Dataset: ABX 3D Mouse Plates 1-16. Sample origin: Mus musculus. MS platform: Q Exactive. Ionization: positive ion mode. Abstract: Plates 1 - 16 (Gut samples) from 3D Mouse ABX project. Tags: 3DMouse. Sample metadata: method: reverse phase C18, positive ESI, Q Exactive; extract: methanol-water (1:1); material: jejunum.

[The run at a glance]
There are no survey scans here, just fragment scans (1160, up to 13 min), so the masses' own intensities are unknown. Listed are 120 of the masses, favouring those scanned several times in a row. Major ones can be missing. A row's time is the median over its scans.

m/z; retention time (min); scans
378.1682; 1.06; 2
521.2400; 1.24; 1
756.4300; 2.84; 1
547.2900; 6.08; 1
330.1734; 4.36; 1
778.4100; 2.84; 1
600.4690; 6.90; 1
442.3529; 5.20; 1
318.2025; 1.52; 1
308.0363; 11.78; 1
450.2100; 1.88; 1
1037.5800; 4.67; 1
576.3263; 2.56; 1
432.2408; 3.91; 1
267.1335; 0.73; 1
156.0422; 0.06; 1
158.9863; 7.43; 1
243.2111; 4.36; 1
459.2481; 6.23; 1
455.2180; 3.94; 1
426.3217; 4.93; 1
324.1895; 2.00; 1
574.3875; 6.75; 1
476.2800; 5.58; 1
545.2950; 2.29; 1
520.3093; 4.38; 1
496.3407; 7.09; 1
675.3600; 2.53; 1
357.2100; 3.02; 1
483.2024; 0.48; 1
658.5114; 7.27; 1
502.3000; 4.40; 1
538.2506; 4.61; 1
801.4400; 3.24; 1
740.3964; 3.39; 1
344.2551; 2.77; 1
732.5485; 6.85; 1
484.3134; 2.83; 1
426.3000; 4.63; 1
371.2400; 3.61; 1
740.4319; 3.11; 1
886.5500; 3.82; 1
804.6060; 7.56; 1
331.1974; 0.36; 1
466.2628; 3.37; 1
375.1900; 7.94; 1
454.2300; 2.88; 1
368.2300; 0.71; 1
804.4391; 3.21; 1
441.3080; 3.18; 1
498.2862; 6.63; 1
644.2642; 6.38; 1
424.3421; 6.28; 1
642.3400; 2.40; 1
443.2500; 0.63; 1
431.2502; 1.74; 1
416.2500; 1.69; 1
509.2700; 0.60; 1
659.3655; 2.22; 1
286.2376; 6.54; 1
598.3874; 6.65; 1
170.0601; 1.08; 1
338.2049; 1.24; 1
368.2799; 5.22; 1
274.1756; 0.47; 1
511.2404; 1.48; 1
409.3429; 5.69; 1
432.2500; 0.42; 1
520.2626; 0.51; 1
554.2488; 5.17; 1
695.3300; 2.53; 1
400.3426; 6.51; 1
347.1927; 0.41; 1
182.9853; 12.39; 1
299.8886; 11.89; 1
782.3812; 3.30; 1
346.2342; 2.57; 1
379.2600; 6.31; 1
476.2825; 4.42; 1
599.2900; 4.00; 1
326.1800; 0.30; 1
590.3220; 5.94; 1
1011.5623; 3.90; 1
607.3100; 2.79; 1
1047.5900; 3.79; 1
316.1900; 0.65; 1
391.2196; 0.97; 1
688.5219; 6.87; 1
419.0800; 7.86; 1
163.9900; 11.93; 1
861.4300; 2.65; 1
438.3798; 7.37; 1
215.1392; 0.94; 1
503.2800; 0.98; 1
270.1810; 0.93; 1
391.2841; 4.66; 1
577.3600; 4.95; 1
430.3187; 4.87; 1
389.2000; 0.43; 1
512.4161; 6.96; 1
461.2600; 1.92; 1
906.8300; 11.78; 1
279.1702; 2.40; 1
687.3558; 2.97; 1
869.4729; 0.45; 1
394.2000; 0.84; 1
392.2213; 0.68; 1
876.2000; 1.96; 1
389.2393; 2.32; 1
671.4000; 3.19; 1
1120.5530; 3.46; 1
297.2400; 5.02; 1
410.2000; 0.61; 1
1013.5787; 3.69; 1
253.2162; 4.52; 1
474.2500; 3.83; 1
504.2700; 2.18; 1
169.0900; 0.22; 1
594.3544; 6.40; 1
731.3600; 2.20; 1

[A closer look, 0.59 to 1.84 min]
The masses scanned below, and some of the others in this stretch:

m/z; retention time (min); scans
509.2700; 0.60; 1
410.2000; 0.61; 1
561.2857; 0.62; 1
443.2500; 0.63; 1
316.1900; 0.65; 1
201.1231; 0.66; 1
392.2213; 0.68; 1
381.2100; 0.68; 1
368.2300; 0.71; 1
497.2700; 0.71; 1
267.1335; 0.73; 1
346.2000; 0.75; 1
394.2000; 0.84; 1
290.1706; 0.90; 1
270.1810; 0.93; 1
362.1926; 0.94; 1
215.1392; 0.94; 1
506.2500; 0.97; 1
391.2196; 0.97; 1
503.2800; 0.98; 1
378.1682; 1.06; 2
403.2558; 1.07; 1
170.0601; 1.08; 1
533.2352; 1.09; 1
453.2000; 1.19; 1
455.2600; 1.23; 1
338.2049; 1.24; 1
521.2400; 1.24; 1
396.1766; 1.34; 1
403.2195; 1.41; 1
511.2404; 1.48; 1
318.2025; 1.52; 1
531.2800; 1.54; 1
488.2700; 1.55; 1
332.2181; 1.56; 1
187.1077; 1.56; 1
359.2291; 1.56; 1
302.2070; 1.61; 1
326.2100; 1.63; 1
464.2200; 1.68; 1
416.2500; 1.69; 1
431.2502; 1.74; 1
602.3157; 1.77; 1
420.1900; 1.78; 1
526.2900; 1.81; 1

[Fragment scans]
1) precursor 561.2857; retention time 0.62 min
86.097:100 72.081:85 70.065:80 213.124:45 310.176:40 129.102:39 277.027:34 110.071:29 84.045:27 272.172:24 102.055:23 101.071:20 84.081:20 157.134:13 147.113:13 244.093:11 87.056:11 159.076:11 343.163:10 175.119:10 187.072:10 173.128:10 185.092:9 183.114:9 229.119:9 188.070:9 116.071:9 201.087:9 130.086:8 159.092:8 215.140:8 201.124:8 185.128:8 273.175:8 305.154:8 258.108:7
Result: Ion C23H41N6O10+, likely [M+H]+ of C23H40N6O10; structure open. This scan alone may not settle the call. Confidence 0.75.

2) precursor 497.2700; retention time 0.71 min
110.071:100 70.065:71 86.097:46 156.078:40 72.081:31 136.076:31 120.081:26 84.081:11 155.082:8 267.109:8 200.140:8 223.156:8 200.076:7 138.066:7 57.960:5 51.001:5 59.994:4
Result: Small ions: 136.076 C8H10NO+, 110.071 C5H8N3+, 86.097 C5H12N+, 72.081 C4H10N+, 70.065 C4H8N+.

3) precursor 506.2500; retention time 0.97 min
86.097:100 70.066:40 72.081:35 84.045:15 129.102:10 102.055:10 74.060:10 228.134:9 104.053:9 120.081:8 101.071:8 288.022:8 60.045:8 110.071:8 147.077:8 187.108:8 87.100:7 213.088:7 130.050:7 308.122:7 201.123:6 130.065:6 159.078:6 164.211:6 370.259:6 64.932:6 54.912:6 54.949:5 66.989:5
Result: Small ions: 102.055 C4H8NO2+, 86.097 C5H12N+, 84.045 C4H6NO+, 72.081 C4H10N+, 70.066 C4H8N+. Formula candidates: C25H36N3O8+, score 0.29.

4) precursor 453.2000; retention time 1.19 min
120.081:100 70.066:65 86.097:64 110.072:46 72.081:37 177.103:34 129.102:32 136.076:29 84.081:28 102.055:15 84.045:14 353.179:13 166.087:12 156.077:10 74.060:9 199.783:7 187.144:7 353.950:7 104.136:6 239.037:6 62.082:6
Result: Best ion formula, uncertain: C20H29N4O8+. This scan alone may not settle the call. Confidence 0.66.

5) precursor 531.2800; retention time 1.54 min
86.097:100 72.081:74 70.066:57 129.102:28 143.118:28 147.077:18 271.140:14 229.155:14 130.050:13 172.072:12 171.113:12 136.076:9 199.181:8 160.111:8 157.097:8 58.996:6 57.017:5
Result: Small ions: 147.077 C5H11N2O3+, 130.050 C5H8NO3+, 86.097 C5H12N+, 72.081 C4H10N+, 70.066 C4H8N+.

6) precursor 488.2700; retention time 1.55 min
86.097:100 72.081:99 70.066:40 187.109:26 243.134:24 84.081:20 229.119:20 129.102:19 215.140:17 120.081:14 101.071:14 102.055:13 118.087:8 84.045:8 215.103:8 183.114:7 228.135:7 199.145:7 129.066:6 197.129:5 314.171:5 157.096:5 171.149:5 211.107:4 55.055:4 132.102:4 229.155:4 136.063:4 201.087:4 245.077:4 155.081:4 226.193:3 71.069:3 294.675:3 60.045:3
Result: Best ion formula, uncertain: C21H38N5O8+. Confidence 0.68.

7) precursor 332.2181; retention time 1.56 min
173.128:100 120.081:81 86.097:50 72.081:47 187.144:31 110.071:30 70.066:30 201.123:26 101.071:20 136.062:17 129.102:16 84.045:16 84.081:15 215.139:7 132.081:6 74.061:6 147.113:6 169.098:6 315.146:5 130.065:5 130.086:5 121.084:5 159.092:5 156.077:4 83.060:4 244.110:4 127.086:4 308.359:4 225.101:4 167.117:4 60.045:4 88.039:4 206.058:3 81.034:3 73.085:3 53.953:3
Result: Ion C15H30N3O5+, likely [M+H]+ of C15H29N3O5; structure open. Confidence 0.99.
Candidates for C15H29N3O5 [M+H]+, with the chance of each:
Thr-Val-Leu, CC(C)CC(NC(=O)C(NC(=O)C(N)C(C)O)C(C)C)C(=O)O (7%)
Thr-Val-Ile, CCC(C)C(NC(=O)C(NC(=O)C(N)C(C)O)C(C)C)C(=O)O (3%)
something else (90%)

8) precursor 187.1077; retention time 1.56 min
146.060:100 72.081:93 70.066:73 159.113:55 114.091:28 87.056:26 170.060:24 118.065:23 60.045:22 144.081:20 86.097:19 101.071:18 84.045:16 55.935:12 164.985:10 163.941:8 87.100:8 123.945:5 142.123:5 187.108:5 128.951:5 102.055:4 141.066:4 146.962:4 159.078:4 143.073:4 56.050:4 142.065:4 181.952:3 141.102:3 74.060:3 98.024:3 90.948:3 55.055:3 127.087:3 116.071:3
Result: Mass differences fit CO to 159.113. Ion formula C8H15N2O3+; adduct and structure open. Confidence 0.98.
Candidates for C8H14N2O3 [M+H]+, with the chance of each:
3-(hydroxymethyl)-6-propan-2-ylpiperazine-2,5-dione, CC(C)C1NC(=O)C(CO)NC1=O (26%)
something else (74%)

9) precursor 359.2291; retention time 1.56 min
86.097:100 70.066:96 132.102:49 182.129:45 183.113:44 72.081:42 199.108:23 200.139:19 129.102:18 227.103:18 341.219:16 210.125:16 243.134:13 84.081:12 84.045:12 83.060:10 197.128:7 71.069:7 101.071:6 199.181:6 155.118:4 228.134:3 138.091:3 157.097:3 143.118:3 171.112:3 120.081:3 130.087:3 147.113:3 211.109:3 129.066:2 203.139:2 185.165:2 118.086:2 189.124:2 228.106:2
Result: Mass differences fit H2O to 341.219. [M+H]+ of C16H30N4O5; a weak lead is Gln-Val-Leu, CC(C)CC(NC(=O)C(NC(=O)C(N)CCC(N)=O)C(C)C)C(=O)O or something close to it. Confidence 0.51.
Candidates for C16H30N4O5 [M+H]+, with the chance of each:
Gln-Val-Leu, CC(C)CC(NC(=O)C(NC(=O)C(N)CCC(N)=O)C(C)C)C(=O)O (17%)
Gln-Val-Ile, CCC(C)C(NC(=O)C(NC(=O)C(N)CCC(N)=O)C(C)C)C(=O)O (10%)
Gln-Leu-Val, CC(C)CC(NC(=O)C(N)CCC(N)=O)C(=O)NC(C(=O)O)C(C)C (5%)
something else (68%)

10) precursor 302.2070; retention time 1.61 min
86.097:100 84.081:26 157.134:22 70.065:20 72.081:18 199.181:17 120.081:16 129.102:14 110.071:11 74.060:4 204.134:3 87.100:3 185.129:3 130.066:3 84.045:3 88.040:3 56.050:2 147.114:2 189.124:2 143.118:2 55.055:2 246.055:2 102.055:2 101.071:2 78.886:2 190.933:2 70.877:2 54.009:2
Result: Ion C14H28N3O4+, likely [M+H]+ of C14H27N3O4; structure open. This scan alone may not settle the call. Confidence 0.85.
Candidates for C14H27N3O4 [M+H]+, with the chance of each:
Ala-Ile-Val, CCC(C)C(NC(=O)C(C)N)C(=O)NC(C(=O)O)C(C)C (9%)
Ala-Leu-Val, CC(C)CC(NC(=O)C(C)N)C(=O)NC(C(=O)O)C(C)C (4%)
something else (87%)

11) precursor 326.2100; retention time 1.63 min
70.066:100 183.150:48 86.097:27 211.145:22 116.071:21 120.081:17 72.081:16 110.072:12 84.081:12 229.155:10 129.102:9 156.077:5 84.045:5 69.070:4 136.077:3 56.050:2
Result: Small ions: 120.081 C8H10N+, 116.071 C5H10NO2+, 86.097 C5H12N+, 72.081 C4H10N+, 70.066 C4H8N+. Formula candidates: C13H32N3O4S+, score 0.15.

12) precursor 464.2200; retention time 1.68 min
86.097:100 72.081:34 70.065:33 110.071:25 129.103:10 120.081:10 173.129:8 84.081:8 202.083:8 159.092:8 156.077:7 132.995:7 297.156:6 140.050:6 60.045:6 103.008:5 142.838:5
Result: Best ion formula, uncertain: C18H34N5O7S+. This scan alone may not settle the call. Confidence 0.52.

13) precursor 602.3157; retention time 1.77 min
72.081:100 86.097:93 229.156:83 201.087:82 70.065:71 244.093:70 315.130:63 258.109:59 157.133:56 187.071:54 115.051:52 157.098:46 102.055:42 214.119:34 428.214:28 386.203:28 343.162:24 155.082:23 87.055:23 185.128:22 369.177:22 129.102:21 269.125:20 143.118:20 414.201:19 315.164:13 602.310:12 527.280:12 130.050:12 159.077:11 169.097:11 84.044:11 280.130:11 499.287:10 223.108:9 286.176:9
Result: Ion C25H44N7O10+, likely [M+H]+ of C25H43N7O10; structure open. This scan alone may not settle the call. Confidence 0.87.

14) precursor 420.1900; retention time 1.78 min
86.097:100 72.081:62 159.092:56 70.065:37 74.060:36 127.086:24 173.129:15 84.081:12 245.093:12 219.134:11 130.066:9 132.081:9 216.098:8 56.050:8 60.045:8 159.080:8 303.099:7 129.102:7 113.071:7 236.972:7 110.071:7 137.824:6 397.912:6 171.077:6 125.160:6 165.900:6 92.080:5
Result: Best ion formula, uncertain: C19H31KN3O5+. This ion alone may not settle the call. Confidence 0.54.

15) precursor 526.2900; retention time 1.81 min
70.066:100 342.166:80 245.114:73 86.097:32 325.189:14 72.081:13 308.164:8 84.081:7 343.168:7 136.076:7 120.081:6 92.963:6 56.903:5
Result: [M+H]+ of C24H39N5O8; a weak lead is CCC(C)C(N)C(=O)NC(C)C(=O)N1CCCC1C(=O)N1CCCC1C(=O)NC(CCC(=O)O)C(=O)O or something close to it. Confidence 0.51. Class: Polypeptides.
Candidates for C24H39N5O8 [M+H]+, with the chance of each:
CCC(C)C(N)C(=O)NC(C)C(=O)N1CCCC1C(=O)N1CCCC1C(=O)NC(CCC(=O)O)C(=O)O (21%)
CC(C)CC(N)C(=O)NC(C)C(=O)N1CCCC1C(=O)N1CCCC1C(=O)NC(CCC(=O)O)C(=O)O (in silico) (3%)
something else (76%)

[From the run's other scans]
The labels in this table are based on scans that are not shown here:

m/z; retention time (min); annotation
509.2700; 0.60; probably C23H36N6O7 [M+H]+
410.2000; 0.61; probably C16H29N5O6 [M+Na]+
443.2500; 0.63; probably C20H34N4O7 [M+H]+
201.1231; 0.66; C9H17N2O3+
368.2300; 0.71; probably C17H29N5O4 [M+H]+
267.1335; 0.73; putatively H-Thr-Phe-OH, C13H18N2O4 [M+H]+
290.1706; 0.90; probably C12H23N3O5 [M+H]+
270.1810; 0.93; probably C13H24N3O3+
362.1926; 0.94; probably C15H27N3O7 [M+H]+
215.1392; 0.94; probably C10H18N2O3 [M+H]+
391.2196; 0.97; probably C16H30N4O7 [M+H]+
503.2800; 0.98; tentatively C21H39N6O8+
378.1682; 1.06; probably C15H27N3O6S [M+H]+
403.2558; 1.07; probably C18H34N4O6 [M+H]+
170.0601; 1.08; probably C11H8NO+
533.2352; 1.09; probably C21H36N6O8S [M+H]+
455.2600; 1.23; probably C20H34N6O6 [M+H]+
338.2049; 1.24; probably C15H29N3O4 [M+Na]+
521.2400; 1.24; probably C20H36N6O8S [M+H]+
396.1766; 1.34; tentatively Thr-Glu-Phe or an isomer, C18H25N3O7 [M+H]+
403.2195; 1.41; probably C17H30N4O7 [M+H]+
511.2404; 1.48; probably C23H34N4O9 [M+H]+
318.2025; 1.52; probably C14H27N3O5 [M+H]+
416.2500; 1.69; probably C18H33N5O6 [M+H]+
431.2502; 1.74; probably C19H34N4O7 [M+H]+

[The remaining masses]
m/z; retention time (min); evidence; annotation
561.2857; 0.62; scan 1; probably C23H40N6O10 [M+H]+
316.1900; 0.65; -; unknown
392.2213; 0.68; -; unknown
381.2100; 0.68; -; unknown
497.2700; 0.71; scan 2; unknown
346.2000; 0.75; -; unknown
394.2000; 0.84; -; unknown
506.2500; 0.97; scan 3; unknown
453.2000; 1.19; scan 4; tentatively C20H29N4O8+
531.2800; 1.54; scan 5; unknown
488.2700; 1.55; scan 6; tentatively C21H38N5O8+
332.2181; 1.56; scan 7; probably C15H29N3O5 [M+H]+
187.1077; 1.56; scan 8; C8H15N2O3+
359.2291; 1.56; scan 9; tentatively Gln-Val-Leu or an isomer, C16H30N4O5 [M+H]+
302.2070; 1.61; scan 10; probably C14H27N3O4 [M+H]+
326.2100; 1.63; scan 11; unknown
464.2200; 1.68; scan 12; tentatively C18H34N5O7S+
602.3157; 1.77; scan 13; probably C25H43N7O10 [M+H]+
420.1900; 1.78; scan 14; tentatively C19H31KN3O5+
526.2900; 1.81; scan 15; tentatively CCC(C)C(N)C(=O)NC(C)C(=O)N1CCCC1C(=O)N1CCCC1C(=O)NC(CCC(=O)O)C(=O)O or an isomer, C24H39N5O8 [M+H]+